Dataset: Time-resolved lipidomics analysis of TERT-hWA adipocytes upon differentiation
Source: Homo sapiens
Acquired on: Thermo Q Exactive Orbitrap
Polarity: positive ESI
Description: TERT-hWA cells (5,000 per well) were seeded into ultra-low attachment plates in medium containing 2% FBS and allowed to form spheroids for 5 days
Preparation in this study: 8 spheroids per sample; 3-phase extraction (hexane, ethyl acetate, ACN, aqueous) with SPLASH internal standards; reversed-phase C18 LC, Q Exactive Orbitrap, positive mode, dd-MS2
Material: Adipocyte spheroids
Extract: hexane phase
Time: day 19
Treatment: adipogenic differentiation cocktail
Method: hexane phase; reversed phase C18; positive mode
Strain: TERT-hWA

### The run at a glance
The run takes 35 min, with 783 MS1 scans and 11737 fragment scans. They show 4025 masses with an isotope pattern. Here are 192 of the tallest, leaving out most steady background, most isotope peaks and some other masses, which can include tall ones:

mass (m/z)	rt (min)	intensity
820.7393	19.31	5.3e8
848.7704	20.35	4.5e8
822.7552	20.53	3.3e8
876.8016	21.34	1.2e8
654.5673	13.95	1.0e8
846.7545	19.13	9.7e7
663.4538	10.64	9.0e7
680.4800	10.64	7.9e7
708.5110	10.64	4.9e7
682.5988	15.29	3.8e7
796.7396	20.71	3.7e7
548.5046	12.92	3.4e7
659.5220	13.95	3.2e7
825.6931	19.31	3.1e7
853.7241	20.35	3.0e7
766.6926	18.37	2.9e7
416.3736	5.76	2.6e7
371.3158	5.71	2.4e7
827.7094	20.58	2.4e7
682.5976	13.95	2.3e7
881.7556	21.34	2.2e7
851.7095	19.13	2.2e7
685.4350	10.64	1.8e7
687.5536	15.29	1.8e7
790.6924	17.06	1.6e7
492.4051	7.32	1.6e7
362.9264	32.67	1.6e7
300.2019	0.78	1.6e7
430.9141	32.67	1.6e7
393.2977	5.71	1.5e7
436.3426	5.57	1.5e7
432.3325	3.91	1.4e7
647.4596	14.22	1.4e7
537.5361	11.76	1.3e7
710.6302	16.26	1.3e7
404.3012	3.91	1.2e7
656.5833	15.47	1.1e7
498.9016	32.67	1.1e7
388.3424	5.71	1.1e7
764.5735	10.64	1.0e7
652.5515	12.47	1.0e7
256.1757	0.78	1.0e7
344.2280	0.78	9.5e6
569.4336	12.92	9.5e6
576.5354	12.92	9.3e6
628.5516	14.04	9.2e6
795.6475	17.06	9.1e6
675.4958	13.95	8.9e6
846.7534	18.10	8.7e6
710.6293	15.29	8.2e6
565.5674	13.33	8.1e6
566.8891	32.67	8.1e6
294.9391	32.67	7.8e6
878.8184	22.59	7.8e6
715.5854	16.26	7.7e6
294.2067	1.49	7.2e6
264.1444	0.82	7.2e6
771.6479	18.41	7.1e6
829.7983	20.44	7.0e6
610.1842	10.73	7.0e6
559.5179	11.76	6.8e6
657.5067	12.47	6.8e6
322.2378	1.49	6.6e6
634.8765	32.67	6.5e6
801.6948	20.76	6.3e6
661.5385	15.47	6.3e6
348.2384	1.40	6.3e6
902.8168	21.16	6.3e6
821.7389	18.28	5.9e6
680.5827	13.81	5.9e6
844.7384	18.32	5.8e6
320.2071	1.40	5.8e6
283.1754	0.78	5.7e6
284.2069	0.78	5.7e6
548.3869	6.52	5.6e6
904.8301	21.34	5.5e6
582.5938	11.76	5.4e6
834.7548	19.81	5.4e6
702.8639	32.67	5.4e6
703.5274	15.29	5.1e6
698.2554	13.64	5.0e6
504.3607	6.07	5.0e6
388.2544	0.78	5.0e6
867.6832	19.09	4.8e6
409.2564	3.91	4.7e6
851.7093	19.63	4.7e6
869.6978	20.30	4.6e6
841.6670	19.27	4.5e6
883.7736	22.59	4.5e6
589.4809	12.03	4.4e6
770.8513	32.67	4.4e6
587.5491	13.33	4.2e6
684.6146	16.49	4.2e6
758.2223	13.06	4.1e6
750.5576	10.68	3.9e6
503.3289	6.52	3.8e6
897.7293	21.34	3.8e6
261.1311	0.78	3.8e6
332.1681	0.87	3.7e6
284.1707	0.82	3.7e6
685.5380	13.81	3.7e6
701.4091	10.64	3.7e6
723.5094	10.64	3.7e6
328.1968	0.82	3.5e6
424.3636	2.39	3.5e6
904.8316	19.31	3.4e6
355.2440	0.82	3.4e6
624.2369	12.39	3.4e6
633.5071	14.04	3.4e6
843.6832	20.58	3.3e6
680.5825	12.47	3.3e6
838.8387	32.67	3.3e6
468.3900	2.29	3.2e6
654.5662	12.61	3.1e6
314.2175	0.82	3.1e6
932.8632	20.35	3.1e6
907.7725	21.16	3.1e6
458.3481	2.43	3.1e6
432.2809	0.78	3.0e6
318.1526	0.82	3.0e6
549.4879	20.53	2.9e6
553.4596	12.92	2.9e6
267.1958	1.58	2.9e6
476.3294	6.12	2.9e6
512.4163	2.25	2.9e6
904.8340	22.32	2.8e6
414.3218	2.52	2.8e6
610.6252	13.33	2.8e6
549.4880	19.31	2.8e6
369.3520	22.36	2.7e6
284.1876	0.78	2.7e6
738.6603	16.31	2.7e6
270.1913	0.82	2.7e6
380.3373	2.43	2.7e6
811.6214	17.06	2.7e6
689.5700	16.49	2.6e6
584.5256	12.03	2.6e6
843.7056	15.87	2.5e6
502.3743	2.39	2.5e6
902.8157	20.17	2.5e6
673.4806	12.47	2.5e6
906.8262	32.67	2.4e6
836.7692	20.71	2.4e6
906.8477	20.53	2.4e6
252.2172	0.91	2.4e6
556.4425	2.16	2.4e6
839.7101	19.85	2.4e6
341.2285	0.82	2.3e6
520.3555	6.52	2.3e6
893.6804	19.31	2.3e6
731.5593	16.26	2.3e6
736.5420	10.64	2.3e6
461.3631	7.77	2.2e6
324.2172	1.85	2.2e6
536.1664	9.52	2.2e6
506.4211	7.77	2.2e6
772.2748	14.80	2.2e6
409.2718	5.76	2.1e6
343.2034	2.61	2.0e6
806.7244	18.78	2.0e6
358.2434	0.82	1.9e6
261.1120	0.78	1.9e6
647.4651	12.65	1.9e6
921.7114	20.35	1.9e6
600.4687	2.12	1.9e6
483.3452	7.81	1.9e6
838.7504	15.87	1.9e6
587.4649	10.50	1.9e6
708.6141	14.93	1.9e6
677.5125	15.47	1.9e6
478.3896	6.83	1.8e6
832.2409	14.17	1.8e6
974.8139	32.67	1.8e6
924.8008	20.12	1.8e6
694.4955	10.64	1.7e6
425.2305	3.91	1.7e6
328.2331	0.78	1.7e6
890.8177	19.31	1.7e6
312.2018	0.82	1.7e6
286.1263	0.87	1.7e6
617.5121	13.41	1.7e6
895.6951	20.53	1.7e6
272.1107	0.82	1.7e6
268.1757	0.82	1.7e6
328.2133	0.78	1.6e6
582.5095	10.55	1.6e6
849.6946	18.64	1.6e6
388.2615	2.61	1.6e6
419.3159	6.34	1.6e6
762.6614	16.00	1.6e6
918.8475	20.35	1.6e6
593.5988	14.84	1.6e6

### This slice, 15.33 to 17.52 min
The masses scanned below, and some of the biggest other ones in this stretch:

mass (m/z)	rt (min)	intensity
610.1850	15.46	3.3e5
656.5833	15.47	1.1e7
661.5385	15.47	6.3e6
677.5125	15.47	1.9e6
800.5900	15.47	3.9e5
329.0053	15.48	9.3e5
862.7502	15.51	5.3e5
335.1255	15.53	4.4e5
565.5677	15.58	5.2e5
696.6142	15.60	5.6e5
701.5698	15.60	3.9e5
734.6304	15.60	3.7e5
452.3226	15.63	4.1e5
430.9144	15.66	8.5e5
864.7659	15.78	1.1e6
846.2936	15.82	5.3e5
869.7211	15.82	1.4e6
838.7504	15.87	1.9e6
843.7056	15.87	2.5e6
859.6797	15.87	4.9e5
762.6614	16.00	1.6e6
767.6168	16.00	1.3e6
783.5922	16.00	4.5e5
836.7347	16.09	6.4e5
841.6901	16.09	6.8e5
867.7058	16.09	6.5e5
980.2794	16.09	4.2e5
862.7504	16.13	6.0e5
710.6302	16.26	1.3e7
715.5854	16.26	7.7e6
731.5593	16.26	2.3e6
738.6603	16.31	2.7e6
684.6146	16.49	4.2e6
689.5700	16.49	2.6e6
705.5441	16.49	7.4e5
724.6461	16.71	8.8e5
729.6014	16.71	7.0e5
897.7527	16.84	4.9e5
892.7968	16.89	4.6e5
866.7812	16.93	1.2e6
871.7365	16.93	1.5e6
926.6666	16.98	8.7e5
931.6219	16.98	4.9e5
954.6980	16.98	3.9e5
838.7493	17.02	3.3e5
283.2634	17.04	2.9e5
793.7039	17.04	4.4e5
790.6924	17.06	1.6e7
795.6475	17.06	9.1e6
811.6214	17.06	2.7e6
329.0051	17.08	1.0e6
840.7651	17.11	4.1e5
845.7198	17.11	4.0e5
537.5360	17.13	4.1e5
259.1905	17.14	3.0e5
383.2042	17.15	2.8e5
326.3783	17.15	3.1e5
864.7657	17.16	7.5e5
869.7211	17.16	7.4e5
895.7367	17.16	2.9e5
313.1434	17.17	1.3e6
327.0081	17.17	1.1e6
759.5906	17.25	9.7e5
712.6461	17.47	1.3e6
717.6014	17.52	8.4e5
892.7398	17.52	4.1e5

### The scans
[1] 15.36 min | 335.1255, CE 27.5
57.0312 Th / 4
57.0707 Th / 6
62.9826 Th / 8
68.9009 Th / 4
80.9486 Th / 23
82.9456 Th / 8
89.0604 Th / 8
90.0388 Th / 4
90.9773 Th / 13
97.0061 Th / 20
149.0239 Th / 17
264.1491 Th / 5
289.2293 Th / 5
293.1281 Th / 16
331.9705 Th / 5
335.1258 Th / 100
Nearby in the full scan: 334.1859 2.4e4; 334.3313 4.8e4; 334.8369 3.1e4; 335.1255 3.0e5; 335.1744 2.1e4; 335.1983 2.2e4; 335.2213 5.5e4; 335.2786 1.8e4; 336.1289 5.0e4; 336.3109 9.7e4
Ion formula C19H20NaO4+; adduct and structure open. Another ion of the same compound would help confirm this.

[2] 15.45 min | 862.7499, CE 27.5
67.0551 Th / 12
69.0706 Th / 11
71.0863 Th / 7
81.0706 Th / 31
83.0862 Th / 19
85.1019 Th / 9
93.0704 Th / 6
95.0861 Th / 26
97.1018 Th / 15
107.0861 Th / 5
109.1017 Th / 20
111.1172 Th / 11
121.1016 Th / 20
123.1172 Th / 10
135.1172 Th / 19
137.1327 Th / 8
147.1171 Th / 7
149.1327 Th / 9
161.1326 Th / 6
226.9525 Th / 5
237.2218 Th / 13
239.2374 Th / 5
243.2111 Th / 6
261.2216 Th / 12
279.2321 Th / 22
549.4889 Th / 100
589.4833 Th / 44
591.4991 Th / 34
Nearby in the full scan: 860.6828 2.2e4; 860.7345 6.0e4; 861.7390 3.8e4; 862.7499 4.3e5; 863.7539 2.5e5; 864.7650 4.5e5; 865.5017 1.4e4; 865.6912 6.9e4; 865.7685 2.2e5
Ion formula probably C53H100NO7+.
Peak formulas, by exact mass: m/z 591.4991 C37H67O5+; m/z 589.4833 C37H65O5+; m/z 549.4889 C35H65O4+; m/z 279.2321 C18H31O2+; m/z 261.2216 C18H29O+; m/z 243.2111 C18H27+; m/z 239.2374 C16H31O+; m/z 237.2218 C16H29O+; m/z 161.1326 C12H17+; m/z 149.1327 C11H17+; m/z 147.1171 C11H15+; m/z 137.1327 C10H17+; m/z 135.1172 C10H15+; m/z 123.1172 C9H15+; m/z 121.1016 C9H13+; m/z 111.1172 C8H15+; m/z 109.1017 C8H13+; m/z 107.0861 C8H11+; m/z 97.1018 C7H13+; m/z 95.0861 C7H11+; m/z 93.0704 C7H9+; m/z 85.1019 C6H13+; m/z 83.0862 C6H11+; m/z 81.0706 C6H9+; m/z 71.0863 C5H11+; m/z 69.0706 C5H9+; m/z 67.0551 C5H7+

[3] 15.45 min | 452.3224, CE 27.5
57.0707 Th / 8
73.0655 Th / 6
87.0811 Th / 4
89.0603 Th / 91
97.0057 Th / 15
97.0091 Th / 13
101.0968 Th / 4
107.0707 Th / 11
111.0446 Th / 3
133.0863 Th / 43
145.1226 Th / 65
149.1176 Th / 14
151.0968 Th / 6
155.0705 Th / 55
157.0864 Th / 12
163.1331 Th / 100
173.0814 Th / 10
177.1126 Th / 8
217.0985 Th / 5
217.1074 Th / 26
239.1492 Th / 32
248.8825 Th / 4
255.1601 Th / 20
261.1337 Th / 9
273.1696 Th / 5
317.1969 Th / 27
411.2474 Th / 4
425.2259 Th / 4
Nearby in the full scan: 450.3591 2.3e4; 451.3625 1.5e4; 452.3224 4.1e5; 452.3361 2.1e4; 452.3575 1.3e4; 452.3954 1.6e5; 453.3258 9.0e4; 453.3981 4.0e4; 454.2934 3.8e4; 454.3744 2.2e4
Likely Bis[2-(2-butoxyethoxy)ethyl] hexandioate, CCCCOCCOCCOC(=O)CCCCC(=O)OCCOCCOCCCC (C22H42O8, [M+NH4]+).
Ranked candidates for C22H42O8 [M+NH4]+: Bis[2-(2-butoxyethoxy)ethyl] hexandioate, CCCCOCCOCCOC(=O)CCCCC(=O)OCCOCCOCCCC (71%); none of these (29%)
Peak formulas, by exact mass: m/z 239.1492 C10H23O6+; m/z 217.1074 C10H17O5+; m/z 177.1126 C8H17O4+; m/z 173.0814 C8H13O4+; m/z 163.1331 C8H19O3+; m/z 157.0864 C8H13O3+; m/z 155.0705 C8H11O3+; m/z 151.0968 C6H15O4+; m/z 149.1176 C7H17O3+; m/z 145.1226 C8H17O2+; m/z 133.0863 C6H13O3+; m/z 107.0707 C4H11O3+; m/z 89.0603 C4H9O2+; m/z 87.0811 C5H11O+; m/z 73.0655 C4H9O+; m/z 57.0707 C4H9+

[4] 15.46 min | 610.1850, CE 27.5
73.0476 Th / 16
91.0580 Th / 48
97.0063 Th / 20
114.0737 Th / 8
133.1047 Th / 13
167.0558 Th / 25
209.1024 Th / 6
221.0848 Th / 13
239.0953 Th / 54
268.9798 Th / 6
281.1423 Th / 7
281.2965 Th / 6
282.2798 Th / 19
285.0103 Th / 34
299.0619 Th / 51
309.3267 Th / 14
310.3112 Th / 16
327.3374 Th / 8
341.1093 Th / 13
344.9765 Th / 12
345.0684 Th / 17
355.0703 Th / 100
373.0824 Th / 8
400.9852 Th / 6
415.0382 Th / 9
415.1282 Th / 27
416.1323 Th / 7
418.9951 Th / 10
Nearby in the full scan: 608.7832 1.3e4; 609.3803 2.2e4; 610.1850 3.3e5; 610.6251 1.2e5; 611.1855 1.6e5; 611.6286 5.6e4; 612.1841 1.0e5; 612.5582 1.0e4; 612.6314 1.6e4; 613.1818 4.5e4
Likely siloxane background ion.

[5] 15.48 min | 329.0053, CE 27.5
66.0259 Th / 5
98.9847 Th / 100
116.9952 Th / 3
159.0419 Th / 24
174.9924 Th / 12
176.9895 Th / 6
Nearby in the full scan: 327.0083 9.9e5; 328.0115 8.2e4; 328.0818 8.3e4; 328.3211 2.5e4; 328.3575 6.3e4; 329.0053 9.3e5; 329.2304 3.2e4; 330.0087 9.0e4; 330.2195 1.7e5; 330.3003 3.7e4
Ion formula probably C9H19Cl3O4P+. What was isolated is the M+2 isotope of that ion.

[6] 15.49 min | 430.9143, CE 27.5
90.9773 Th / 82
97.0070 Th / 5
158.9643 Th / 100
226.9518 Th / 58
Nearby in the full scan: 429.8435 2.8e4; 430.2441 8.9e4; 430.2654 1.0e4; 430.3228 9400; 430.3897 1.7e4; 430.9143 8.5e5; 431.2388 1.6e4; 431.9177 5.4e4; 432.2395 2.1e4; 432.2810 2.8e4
Likely salt cluster ion.

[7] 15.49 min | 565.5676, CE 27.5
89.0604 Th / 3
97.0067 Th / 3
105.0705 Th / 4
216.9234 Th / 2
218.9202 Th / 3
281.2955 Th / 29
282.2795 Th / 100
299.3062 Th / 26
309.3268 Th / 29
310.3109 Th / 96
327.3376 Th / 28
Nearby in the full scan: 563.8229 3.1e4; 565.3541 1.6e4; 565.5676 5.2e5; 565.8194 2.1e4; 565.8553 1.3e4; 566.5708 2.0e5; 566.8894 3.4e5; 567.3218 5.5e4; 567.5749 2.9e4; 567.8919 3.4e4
[M+H]+ of C36H72N2O2; probably N-[2-(hexadecanoylamino)ethyl]octadecanamide, CCCCCCCCCCCCCCCCCC(=O)NCCNC(=O)CCCCCCCCCCCCCCC or a near isomer. Class: Fatty Acyls.
Peak formulas, by exact mass: m/z 327.3376 C20H43N2O+; m/z 310.3109 C20H40NO+; m/z 309.3268 C20H41N2+; m/z 299.3062 C18H39N2O+; m/z 282.2795 C18H36NO+; m/z 281.2955 C18H37N2+; m/z 105.0705 C8H9+

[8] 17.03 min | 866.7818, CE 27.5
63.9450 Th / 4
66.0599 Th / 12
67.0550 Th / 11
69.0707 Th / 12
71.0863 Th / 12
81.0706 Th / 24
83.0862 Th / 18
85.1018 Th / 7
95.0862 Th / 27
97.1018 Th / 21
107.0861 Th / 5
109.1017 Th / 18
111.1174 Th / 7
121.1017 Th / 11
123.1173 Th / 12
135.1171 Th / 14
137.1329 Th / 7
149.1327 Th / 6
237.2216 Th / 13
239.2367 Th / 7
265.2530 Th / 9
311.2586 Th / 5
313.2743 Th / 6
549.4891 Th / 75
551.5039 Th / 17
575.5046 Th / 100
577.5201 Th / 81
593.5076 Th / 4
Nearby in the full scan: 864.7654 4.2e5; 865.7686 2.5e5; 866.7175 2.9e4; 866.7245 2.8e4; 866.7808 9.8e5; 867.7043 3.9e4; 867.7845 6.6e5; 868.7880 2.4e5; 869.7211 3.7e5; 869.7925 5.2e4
Ion formula C53H104NO7+; adduct and structure open. Class: Glycerolipids.
Peak formulas, by exact mass: m/z 577.5201 C37H69O4+; m/z 551.5039 C35H67O4+; m/z 549.4891 C35H65O4+; m/z 313.2743 C19H37O3+; m/z 311.2586 C19H35O3+; m/z 265.2530 C18H33O+; m/z 237.2216 C16H29O+; m/z 149.1327 C11H17+; m/z 137.1329 C10H17+; m/z 135.1171 C10H15+; m/z 123.1173 C9H15+; m/z 121.1017 C9H13+; m/z 111.1174 C8H15+; m/z 109.1017 C8H13+; m/z 107.0861 C8H11+; m/z 97.1018 C7H13+; m/z 95.0862 C7H11+; m/z 85.1018 C6H13+; m/z 83.0862 C6H11+; m/z 81.0706 C6H9+; m/z 71.0863 C5H11+; m/z 69.0707 C5H9+; m/z 67.0550 C5H7+

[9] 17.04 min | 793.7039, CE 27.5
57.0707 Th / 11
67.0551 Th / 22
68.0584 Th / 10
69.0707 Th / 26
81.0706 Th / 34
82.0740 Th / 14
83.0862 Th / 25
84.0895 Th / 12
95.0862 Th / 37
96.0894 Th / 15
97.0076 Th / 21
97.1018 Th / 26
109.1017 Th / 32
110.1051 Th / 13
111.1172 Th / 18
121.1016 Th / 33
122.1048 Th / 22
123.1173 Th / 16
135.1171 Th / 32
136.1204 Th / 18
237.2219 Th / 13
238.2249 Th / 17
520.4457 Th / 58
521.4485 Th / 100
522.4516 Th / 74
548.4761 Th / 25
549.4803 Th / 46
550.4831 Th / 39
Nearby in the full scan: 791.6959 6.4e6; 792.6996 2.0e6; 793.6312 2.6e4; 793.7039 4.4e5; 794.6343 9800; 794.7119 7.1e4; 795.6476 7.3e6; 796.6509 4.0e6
Small ions: 135.1171 C10H15+, 123.1173 C9H15+, 121.1016 C9H13+, 111.1172 C8H15+, 109.1017 C8H13+, 97.1018 C7H13+, 95.0862 C7H11+, 83.0862 C6H11+, 81.0706 C6H9+, 67.0551 C5H7+.

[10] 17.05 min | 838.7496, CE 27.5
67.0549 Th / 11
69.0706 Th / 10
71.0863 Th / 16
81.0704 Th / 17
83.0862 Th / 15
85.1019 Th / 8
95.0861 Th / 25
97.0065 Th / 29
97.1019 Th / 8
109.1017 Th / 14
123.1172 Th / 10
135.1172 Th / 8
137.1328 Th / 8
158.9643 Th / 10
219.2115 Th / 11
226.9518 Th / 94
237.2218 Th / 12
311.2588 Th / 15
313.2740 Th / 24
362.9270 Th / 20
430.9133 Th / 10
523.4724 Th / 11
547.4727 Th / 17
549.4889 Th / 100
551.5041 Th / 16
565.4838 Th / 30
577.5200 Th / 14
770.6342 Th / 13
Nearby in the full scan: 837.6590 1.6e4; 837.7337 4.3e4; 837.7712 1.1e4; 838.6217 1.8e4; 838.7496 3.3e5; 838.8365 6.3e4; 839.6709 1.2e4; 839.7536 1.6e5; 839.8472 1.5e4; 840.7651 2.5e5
Ion formula probably C51H100NO7+.
Peak formulas, by exact mass: m/z 577.5200 C37H69O4+; m/z 565.4838 C35H65O5+; m/z 551.5041 C35H67O4+; m/z 549.4889 C35H65O4+; m/z 313.2740 C19H37O3+; m/z 311.2588 C19H35O3+; m/z 237.2218 C16H29O+; m/z 219.2115 C16H27+; m/z 137.1328 C10H17+; m/z 135.1172 C10H15+; m/z 123.1172 C9H15+; m/z 109.1017 C8H13+; m/z 97.1019 C7H13+; m/z 95.0861 C7H11+; m/z 85.1019 C6H13+; m/z 83.0862 C6H11+; m/z 81.0704 C6H9+; m/z 71.0863 C5H11+; m/z 69.0706 C5H9+; m/z 67.0549 C5H7+

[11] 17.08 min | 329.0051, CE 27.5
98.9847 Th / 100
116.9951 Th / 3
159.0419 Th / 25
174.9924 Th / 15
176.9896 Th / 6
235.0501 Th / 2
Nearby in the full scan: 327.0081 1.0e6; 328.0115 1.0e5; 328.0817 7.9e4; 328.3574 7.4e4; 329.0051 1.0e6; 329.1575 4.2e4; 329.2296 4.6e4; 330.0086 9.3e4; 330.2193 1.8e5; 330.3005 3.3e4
Ion formula probably C9H19Cl3O4P+. What was isolated is the M+2 isotope of that ion.

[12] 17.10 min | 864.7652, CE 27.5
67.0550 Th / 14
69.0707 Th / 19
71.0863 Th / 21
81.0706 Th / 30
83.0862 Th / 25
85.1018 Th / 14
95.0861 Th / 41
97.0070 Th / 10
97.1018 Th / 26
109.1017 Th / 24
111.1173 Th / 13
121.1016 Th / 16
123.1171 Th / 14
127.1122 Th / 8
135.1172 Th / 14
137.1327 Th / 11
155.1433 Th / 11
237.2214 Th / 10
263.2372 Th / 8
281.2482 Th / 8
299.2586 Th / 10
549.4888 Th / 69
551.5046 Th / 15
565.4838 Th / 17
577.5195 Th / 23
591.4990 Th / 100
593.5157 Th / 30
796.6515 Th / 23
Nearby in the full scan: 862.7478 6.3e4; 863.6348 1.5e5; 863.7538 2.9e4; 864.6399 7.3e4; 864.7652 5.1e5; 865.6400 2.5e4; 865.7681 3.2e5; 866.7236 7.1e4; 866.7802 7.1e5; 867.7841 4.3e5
Ion formula probably C53H102NO7+.
Peak formulas, by exact mass: m/z 593.5157 C37H69O5+; m/z 591.4990 C37H67O5+; m/z 577.5195 C37H69O4+; m/z 565.4838 C35H65O5+; m/z 551.5046 C35H67O4+; m/z 549.4888 C35H65O4+; m/z 299.2586 C18H35O3+; m/z 281.2482 C18H33O2+; m/z 263.2372 C18H31O+; m/z 237.2214 C16H29O+; m/z 155.1433 C10H19O+; m/z 137.1327 C10H17+; m/z 135.1172 C10H15+; m/z 127.1122 C8H15O+; m/z 123.1171 C9H15+; m/z 121.1016 C9H13+; m/z 111.1173 C8H15+; m/z 109.1017 C8H13+; m/z 97.1018 C7H13+; m/z 95.0861 C7H11+; m/z 85.1018 C6H13+; m/z 83.0862 C6H11+; m/z 81.0706 C6H9+; m/z 71.0863 C5H11+; m/z 69.0707 C5H9+; m/z 67.0550 C5H7+

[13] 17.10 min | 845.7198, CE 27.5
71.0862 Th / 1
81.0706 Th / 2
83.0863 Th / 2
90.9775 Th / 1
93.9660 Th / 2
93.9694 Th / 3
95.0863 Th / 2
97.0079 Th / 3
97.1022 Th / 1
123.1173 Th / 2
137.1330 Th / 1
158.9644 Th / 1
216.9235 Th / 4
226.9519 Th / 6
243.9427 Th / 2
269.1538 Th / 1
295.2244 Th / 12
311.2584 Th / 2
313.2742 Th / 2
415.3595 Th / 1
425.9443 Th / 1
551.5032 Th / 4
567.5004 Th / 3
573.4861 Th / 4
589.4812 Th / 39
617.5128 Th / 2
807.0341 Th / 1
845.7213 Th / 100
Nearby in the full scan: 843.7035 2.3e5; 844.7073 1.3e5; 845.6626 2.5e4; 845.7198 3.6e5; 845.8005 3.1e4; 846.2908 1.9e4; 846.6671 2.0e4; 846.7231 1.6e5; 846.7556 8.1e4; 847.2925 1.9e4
Ion formula probably C51H98NaO7+.
Peak formulas, by exact mass: m/z 845.7213 C51H98NaO7+ precursor; m/z 617.5128 C37H70NaO5+; m/z 589.4812 C35H66NaO5+; m/z 573.4861 C35H66NaO4+; m/z 567.5004 C35H67O5+; m/z 551.5032 C33H68NaO4+; m/z 313.2742 C19H37O3+; m/z 311.2584 C19H35O3+; m/z 123.1173 C9H15+; m/z 95.0863 C7H11+; m/z 83.0863 C6H11+; m/z 81.0706 C6H9+

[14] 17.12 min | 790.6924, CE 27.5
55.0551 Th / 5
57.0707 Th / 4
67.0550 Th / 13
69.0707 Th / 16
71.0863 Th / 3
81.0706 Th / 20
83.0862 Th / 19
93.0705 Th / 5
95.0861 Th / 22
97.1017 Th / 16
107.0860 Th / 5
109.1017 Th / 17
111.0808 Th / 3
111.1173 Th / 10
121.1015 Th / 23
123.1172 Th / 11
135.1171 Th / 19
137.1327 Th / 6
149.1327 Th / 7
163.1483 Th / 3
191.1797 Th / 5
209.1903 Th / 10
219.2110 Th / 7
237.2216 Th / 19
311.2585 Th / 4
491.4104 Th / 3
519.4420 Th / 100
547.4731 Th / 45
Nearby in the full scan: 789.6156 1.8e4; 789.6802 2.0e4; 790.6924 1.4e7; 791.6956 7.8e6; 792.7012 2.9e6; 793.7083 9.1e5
Lipid: TG 46:3 (C49H88O6, [M+NH4]+).
Peak formulas, by exact mass: m/z 547.4731 C35H63O4+; m/z 519.4420 C33H59O4+; m/z 311.2585 C19H35O3+; m/z 237.2216 C16H29O+; m/z 219.2110 C16H27+; m/z 209.1903 C14H25O+; m/z 191.1797 C14H23+; m/z 149.1327 C11H17+; m/z 137.1327 C10H17+; m/z 135.1171 C10H15+; m/z 123.1172 C9H15+; m/z 121.1015 C9H13+; m/z 111.1173 C8H15+; m/z 109.1017 C8H13+; m/z 107.0860 C8H11+; m/z 97.1017 C7H13+; m/z 95.0861 C7H11+; m/z 93.0705 C7H9+; m/z 83.0862 C6H11+; m/z 81.0706 C6H9+; m/z 69.0707 C5H9+; m/z 67.0550 C5H7+; m/z 57.0707 C4H9+; m/z 55.0551 C4H7+

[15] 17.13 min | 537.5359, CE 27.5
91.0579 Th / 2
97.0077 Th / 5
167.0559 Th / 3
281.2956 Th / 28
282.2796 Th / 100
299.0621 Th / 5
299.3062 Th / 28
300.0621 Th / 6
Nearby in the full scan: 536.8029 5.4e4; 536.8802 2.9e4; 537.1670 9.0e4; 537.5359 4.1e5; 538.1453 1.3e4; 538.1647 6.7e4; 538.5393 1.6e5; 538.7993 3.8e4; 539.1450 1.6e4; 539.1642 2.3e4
[M+H]+ of C34H68N2O2; probably N-[2-(hexadecanoylamino)ethyl]hexadecanamide, CCCCCCCCCCCCCCCC(=O)NCCNC(=O)CCCCCCCCCCCCCCC or a near isomer. Class: Fatty Acyls.
Peak formulas, by exact mass: m/z 299.3062 C18H39N2O+; m/z 282.2796 C18H36NO+; m/z 281.2956 C18H37N2+

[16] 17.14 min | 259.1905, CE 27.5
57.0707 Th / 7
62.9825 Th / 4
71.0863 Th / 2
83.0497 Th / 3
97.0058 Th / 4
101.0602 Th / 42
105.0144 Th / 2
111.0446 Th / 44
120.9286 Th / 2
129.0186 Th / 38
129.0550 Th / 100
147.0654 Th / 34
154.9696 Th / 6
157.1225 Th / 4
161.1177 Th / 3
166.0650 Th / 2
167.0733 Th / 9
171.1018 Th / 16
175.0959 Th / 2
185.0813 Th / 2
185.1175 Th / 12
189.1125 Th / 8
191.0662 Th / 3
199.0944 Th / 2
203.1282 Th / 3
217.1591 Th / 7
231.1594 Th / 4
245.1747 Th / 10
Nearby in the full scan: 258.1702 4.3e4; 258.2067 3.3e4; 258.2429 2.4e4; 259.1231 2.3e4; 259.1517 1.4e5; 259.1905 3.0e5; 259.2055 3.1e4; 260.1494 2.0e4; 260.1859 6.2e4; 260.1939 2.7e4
Ion C14H27O4+, likely [M+H]+ of C14H26O4; structure open. Class: Fatty Acyls.
Peak formulas, by exact mass: m/z 231.1594 C12H23O4+ (loss of C2H4); m/z 189.1125 C9H17O4+ (loss of C5H10); m/z 185.1175 C10H17O3+ (loss of C4H10O); m/z 171.1018 C9H15O3+ (loss of C5H12O); m/z 157.1225 C9H17O2+ (loss of C5H10O2); m/z 147.0654 C6H11O4+ (loss of C8H16); m/z 129.0550 C6H9O3+ (loss of C8H18O); m/z 111.0446 C6H7O2+; m/z 101.0602 C5H9O2+ (loss of C9H18O2); m/z 57.0707 C4H9+

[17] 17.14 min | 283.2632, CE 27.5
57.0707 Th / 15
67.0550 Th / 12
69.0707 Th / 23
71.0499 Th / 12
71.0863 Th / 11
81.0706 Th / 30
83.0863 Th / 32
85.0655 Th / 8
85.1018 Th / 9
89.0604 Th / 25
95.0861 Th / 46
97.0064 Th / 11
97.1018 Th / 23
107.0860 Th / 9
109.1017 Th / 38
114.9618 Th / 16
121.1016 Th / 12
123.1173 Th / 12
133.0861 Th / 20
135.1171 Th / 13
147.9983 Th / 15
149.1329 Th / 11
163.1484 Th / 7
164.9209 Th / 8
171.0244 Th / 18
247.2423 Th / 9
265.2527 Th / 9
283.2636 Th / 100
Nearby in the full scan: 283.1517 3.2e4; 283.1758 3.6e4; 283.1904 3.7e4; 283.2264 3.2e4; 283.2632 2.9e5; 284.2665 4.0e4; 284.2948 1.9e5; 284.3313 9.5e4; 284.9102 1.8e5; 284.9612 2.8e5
Ion C18H35O2+, likely [M+H]+ of C18H34O2; structure open.
Peak formulas, by exact mass: m/z 283.2636 C18H35O2+ precursor; m/z 265.2527 C18H33O+ (loss of H2O); m/z 247.2423 C18H31+ (loss of 2 H2O); m/z 149.1329 C11H17+; m/z 135.1171 C10H15+; m/z 123.1173 C9H15+ (loss of C9H20O2); m/z 121.1016 C9H13+; m/z 109.1017 C8H13+ (loss of C10H22O2); m/z 107.0860 C8H11+; m/z 97.1018 C7H13+ (loss of C11H22O2); m/z 95.0861 C7H11+ (loss of C11H24O2); m/z 85.1018 C6H13+ (loss of C12H22O2); m/z 85.0655 C5H9O+ (loss of C13H26O); m/z 83.0863 C6H11+; m/z 81.0706 C6H9+; m/z 71.0863 C5H11+; m/z 71.0499 C4H7O+; m/z 69.0707 C5H9+; m/z 67.0550 C5H7+; m/z 57.0707 C4H9+

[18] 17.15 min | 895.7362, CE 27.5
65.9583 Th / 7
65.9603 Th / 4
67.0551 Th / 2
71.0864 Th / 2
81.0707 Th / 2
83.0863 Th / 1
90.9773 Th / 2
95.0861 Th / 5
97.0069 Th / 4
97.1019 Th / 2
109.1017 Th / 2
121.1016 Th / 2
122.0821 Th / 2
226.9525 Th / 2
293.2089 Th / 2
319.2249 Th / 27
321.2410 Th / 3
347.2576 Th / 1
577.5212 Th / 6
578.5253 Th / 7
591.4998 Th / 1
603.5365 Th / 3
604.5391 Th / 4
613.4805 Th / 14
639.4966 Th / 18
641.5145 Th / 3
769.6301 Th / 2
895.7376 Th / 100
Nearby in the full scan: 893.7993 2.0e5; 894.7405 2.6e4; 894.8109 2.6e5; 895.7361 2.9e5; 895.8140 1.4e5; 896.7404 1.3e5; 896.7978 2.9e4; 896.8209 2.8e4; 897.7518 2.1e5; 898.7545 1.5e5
Ion formula probably C55H100NaO7+.
Peak formulas, by exact mass: m/z 895.7376 C55H100NaO7+ precursor; m/z 639.4966 C39H68NaO5+; m/z 577.5212 C37H69O4+; m/z 347.2576 C20H36NaO3+; m/z 321.2410 C18H34NaO3+; m/z 319.2249 C18H32NaO3+; m/z 121.1016 C9H13+; m/z 109.1017 C8H13+; m/z 97.1019 C7H13+; m/z 95.0861 C7H11+; m/z 83.0863 C6H11+; m/z 81.0707 C6H9+; m/z 71.0864 C5H11+; m/z 67.0551 C5H7+

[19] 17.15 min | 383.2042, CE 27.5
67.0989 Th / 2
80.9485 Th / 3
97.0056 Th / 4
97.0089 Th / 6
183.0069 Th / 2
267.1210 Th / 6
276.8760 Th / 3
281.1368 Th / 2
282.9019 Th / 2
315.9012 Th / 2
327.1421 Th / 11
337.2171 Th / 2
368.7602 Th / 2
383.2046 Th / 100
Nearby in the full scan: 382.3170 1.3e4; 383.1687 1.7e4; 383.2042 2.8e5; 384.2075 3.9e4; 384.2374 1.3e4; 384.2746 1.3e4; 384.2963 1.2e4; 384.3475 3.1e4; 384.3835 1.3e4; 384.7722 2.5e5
Tentatively Tributyl citrate, CCCCOC(=O)CC(O)(CC(=O)OCCCC)C(=O)OCCCC (C18H32O7, [M+Na]+). Class: Carboxylic acids and derivatives.
Ranked candidates for C18H32O7 [M+Na]+: Tributyl citrate, CCCCOC(=O)CC(O)(CC(=O)OCCCC)C(=O)OCCCC (59%); tris(2-methylpropyl) 2-hydroxypropane-1,2,3-tricarboxylate, CC(C)COC(=O)CC(O)(CC(=O)OCC(C)C)C(=O)OCC(C)C (7%); none of these (34%)
Peak formulas, by exact mass: m/z 383.2046 C18H32NaO7+ precursor; m/z 327.1421 C14H24NaO7+ (loss of C4H8); m/z 281.1368 C13H22NaO5+ (loss of C5H10O2); m/z 267.1210 C12H20NaO5+ (loss of C6H12O2)

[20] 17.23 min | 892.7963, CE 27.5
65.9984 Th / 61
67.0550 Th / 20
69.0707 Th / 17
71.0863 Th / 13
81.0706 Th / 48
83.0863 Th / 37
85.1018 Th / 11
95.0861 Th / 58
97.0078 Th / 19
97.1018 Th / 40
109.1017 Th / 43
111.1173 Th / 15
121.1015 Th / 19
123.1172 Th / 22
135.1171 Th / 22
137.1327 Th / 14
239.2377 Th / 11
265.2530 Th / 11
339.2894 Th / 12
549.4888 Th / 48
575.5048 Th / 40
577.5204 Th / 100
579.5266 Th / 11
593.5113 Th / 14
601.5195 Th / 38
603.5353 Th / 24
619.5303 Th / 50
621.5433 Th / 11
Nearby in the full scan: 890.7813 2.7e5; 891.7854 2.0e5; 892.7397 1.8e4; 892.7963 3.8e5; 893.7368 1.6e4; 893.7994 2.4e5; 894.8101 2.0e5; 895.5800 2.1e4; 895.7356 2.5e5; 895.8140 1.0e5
Ion formula probably C55H106NO7+. A better scan would help confirm this.
Peak formulas, by exact mass: m/z 619.5303 C39H71O5+; m/z 603.5353 C39H71O4+; m/z 577.5204 C37H69O4+; m/z 575.5048 C37H67O4+; m/z 549.4888 C35H65O4+; m/z 265.2530 C18H33O+; m/z 239.2377 C16H31O+; m/z 137.1327 C10H17+; m/z 135.1171 C10H15+; m/z 123.1172 C9H15+; m/z 121.1015 C9H13+; m/z 111.1173 C8H15+; m/z 109.1017 C8H13+; m/z 97.1018 C7H13+; m/z 95.0861 C7H11+; m/z 85.1018 C6H13+; m/z 83.0863 C6H11+; m/z 81.0706 C6H9+; m/z 71.0863 C5H11+; m/z 69.0707 C5H9+; m/z 67.0550 C5H7+

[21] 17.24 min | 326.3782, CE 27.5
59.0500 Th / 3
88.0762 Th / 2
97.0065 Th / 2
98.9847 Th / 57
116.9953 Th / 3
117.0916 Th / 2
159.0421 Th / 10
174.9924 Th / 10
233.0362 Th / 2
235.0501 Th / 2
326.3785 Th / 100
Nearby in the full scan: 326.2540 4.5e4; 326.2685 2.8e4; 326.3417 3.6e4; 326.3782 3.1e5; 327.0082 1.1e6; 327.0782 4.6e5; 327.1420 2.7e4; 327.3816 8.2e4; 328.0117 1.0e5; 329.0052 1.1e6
Ion formula probably C22H48N+.

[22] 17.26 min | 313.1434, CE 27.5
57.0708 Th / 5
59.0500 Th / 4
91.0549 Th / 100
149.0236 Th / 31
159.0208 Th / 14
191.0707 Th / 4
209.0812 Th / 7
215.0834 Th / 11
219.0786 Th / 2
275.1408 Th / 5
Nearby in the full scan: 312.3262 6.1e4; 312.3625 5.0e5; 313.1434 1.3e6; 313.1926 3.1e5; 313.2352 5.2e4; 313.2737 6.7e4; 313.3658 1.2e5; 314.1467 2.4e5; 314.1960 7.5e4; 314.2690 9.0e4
[M+H]+ of C19H20O4; probably Benzyl butyl phthalate, CCCCOC(=O)c1ccccc1C(=O)OCc1ccccc1 or a near isomer. Class: Benzene and substituted derivatives.
Peak formulas, by exact mass: m/z 209.0812 C11H13O4+ (loss of C8H8); m/z 191.0707 C11H11O3+ (loss of C8H10O); m/z 149.0236 C8H5O3+ (loss of C11H16O); m/z 91.0549 C7H7+; m/z 57.0708 C4H9+

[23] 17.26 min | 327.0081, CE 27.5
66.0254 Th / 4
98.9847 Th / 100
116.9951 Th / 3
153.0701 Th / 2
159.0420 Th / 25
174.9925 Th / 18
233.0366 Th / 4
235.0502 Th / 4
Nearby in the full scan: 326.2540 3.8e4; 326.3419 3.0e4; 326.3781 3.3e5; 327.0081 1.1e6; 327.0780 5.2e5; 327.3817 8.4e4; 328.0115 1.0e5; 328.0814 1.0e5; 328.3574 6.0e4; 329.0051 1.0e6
Ion formula probably C9H19Cl3O4P+.

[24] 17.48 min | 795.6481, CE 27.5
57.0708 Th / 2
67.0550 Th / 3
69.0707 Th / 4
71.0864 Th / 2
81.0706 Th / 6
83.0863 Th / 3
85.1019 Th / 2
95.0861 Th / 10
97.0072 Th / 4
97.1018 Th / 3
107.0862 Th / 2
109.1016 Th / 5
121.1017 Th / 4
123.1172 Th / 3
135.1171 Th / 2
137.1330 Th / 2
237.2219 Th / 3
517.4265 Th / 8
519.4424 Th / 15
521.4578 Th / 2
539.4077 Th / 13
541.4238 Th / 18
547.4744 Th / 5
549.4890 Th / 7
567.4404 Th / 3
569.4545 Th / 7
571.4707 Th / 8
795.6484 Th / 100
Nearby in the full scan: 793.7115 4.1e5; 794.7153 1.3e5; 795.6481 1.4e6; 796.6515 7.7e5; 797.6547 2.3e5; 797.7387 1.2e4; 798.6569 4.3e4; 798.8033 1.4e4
This mass peaks at the same time as that of scan 14, and the two masses fit one molecule, C49H88O6, as [M+NH4]+ there and [M+Na]+ here. The ion is then C49H88NaO6+.
Peak formulas, by exact mass: m/z 795.6484 C49H88NaO6+ precursor; m/z 571.4707 C35H64NaO4+; m/z 569.4545 C35H62NaO4+; m/z 567.4404 C35H60NaO4+; m/z 547.4744 C35H63O4+; m/z 541.4238 C33H58NaO4+; m/z 539.4077 C33H56NaO4+; m/z 237.2219 C16H29O+; m/z 137.1330 C10H17+; m/z 135.1171 C10H15+; m/z 123.1172 C9H15+; m/z 121.1017 C9H13+; m/z 109.1016 C8H13+; m/z 107.0862 C8H11+; m/z 97.1018 C7H13+; m/z 95.0861 C7H11+; m/z 85.1019 C6H13+; m/z 83.0863 C6H11+; m/z 81.0706 C6H9+; m/z 71.0864 C5H11+; m/z 69.0707 C5H9+; m/z 67.0550 C5H7+; m/z 57.0708 C4H9+

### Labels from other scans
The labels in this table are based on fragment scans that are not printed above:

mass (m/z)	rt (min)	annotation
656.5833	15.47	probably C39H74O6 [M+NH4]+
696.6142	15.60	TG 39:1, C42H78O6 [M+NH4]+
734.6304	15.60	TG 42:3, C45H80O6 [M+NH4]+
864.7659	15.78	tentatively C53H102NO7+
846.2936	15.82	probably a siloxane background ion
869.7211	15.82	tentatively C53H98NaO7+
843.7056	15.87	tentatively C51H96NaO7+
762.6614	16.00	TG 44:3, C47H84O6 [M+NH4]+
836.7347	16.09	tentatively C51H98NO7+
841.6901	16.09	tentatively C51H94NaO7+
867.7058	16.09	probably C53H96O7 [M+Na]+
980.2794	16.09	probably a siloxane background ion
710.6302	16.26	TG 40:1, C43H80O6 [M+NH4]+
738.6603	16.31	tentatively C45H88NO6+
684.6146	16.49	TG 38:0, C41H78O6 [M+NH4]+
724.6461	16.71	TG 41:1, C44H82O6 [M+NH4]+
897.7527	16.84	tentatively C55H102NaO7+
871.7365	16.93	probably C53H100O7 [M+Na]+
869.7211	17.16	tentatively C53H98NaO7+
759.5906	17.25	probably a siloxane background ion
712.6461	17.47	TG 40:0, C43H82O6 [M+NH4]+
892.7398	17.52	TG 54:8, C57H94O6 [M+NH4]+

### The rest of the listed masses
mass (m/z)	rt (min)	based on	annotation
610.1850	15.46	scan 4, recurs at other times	probably a siloxane background ion (perhaps background, or a peak's tail)
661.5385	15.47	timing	probably [M+Na]+ of the molecule that gives 656.5833 (C39H74O6)
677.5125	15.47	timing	probably [M+K]+ of the molecule that gives 656.5833 (C39H74O6)
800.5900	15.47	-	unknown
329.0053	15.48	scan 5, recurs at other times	perhaps an isotope peak of C9H19Cl3O4P+ (perhaps background, or a peak's tail)
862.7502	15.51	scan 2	tentatively C53H100NO7+
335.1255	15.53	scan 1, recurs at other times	probably C19H20NaO4+ (perhaps background, or a peak's tail)
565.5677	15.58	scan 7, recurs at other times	likely N-[2-(hexadecanoylamino)ethyl]octadecanamide or an isomer, C36H72N2O2 [M+H]+, usually a lab contaminant (perhaps background, or a peak's tail)
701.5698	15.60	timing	probably [M+Na]+ of the molecule that gives 696.6142 (TG 39:1)
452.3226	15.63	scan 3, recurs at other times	likely Bis[2-(2-butoxyethoxy)ethyl] hexandioate, C22H42O8 [M+NH4]+, usually a lab contaminant (perhaps background, or a peak's tail)
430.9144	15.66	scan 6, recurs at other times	probably a salt cluster ion (perhaps background, or a peak's tail)
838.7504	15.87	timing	probably [M+NH4]+ of the molecule that gives 843.7056 (tentatively C51H96O7)
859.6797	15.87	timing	probably [M+K]+ of the molecule that gives 843.7056 (tentatively C51H96O7)
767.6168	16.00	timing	probably [M+Na]+ of the molecule that gives 762.6614 (TG 44:3)
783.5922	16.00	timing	probably [M+K]+ of the molecule that gives 762.6614 (TG 44:3)
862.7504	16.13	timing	probably [M+NH4]+ of the molecule that gives 867.7058 (C53H96O7)
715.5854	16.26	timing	probably [M+Na]+ of the molecule that gives 710.6302 (TG 40:1)
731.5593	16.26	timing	probably [M+K]+ of the molecule that gives 710.6302 (TG 40:1)
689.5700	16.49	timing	probably [M+Na]+ of the molecule that gives 684.6146 (TG 38:0)
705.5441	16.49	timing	probably [M+K]+ of the molecule that gives 684.6146 (TG 38:0)
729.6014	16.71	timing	probably [M+Na]+ of the molecule that gives 724.6461 (TG 41:1)
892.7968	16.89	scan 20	tentatively C55H106NO7+
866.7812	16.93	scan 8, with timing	probably [M+NH4]+ of the molecule that gives 871.7365 (C53H100O7)
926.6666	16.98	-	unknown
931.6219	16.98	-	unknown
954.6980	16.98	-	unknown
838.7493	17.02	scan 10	tentatively C51H100NO7+
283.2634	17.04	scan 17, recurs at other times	probably C18H34O2 [M+H]+ (perhaps background, or a peak's tail)
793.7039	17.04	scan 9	unknown
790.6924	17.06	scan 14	TG 46:3, C49H88O6 [M+NH4]+
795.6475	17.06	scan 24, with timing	probably [M+Na]+ of the molecule that gives 790.6924 (TG 46:3)
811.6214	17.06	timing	probably [M+K]+ of the molecule that gives 790.6924 (TG 46:3)
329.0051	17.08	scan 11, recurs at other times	perhaps an isotope peak of C9H19Cl3O4P+ (perhaps background, or a peak's tail)
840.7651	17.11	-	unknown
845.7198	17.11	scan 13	tentatively C51H98NaO7+
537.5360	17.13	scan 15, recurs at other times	likely N-[2-(hexadecanoylamino)ethyl]hexadecanamide or an isomer, C34H68N2O2 [M+H]+, usually a lab contaminant (perhaps background, or a peak's tail)
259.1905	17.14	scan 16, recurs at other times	probably C14H26O4 [M+H]+ (perhaps background, or a peak's tail)
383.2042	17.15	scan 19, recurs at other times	tentatively Tributyl citrate, C18H32O7 [M+Na]+, usually a lab contaminant (perhaps background, or a peak's tail)
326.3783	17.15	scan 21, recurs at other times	tentatively C22H48N+ (perhaps background, or a peak's tail)
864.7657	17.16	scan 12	tentatively C53H102NO7+
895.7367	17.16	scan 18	tentatively C55H100NaO7+
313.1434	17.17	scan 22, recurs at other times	likely Benzyl butyl phthalate or an isomer, C19H20O4 [M+H]+, usually a lab contaminant (perhaps background, or a peak's tail)
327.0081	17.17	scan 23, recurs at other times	tentatively C9H19Cl3O4P+ (perhaps background, or a peak's tail)
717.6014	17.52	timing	probably [M+Na]+ of the molecule that gives 712.6461 (TG 40:0)

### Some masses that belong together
- At 15.47 min, 3 masses probably come from one molecule, C39H74O6: 656.5833 [M+NH4]+, 661.5385 [M+Na]+ and 677.5125 [M+K]+.
- At 15.60 min, 2 masses probably come from one molecule, TG 39:1 (C42H78O6): 696.6142 [M+NH4]+ and 701.5698 [M+Na]+.
- At 15.87 min, 3 masses probably come from one molecule, C51H96O7: 843.7056 [M+Na]+, 838.7504 [M+NH4]+ and 859.6797 [M+K]+.
- At 16.00 min, 3 masses probably come from one molecule, TG 44:3 (C47H84O6): 762.6614 [M+NH4]+, 767.6168 [M+Na]+ and 783.5922 [M+K]+.
- At 16.09 min, 2 masses probably come from one molecule, C53H96O7: 867.7058 [M+Na]+ and 862.7504 [M+NH4]+.
- At 16.26 min, 3 masses probably come from one molecule, TG 40:1 (C43H80O6): 710.6302 [M+NH4]+, 715.5854 [M+Na]+ and 731.5593 [M+K]+.
- At 16.49 min, 3 masses probably come from one molecule, TG 38:0 (C41H78O6): 684.6146 [M+NH4]+, 689.5700 [M+Na]+ and 705.5441 [M+K]+.
- At 16.71 min, 2 masses probably come from one molecule, TG 41:1 (C44H82O6): 724.6461 [M+NH4]+ and 729.6014 [M+Na]+.
- At 16.93 min, 2 masses probably come from one molecule, C53H100O7: 871.7365 [M+Na]+ and 866.7812 [M+NH4]+.
- At 17.06 min, 3 masses probably come from one molecule, TG 46:3 (C49H88O6): 790.6924 [M+NH4]+, 795.6475 [M+Na]+ and 811.6214 [M+K]+.
- At 17.47 min, 2 masses probably come from one molecule, TG 40:0 (C43H82O6): 712.6461 [M+NH4]+ and 717.6014 [M+Na]+.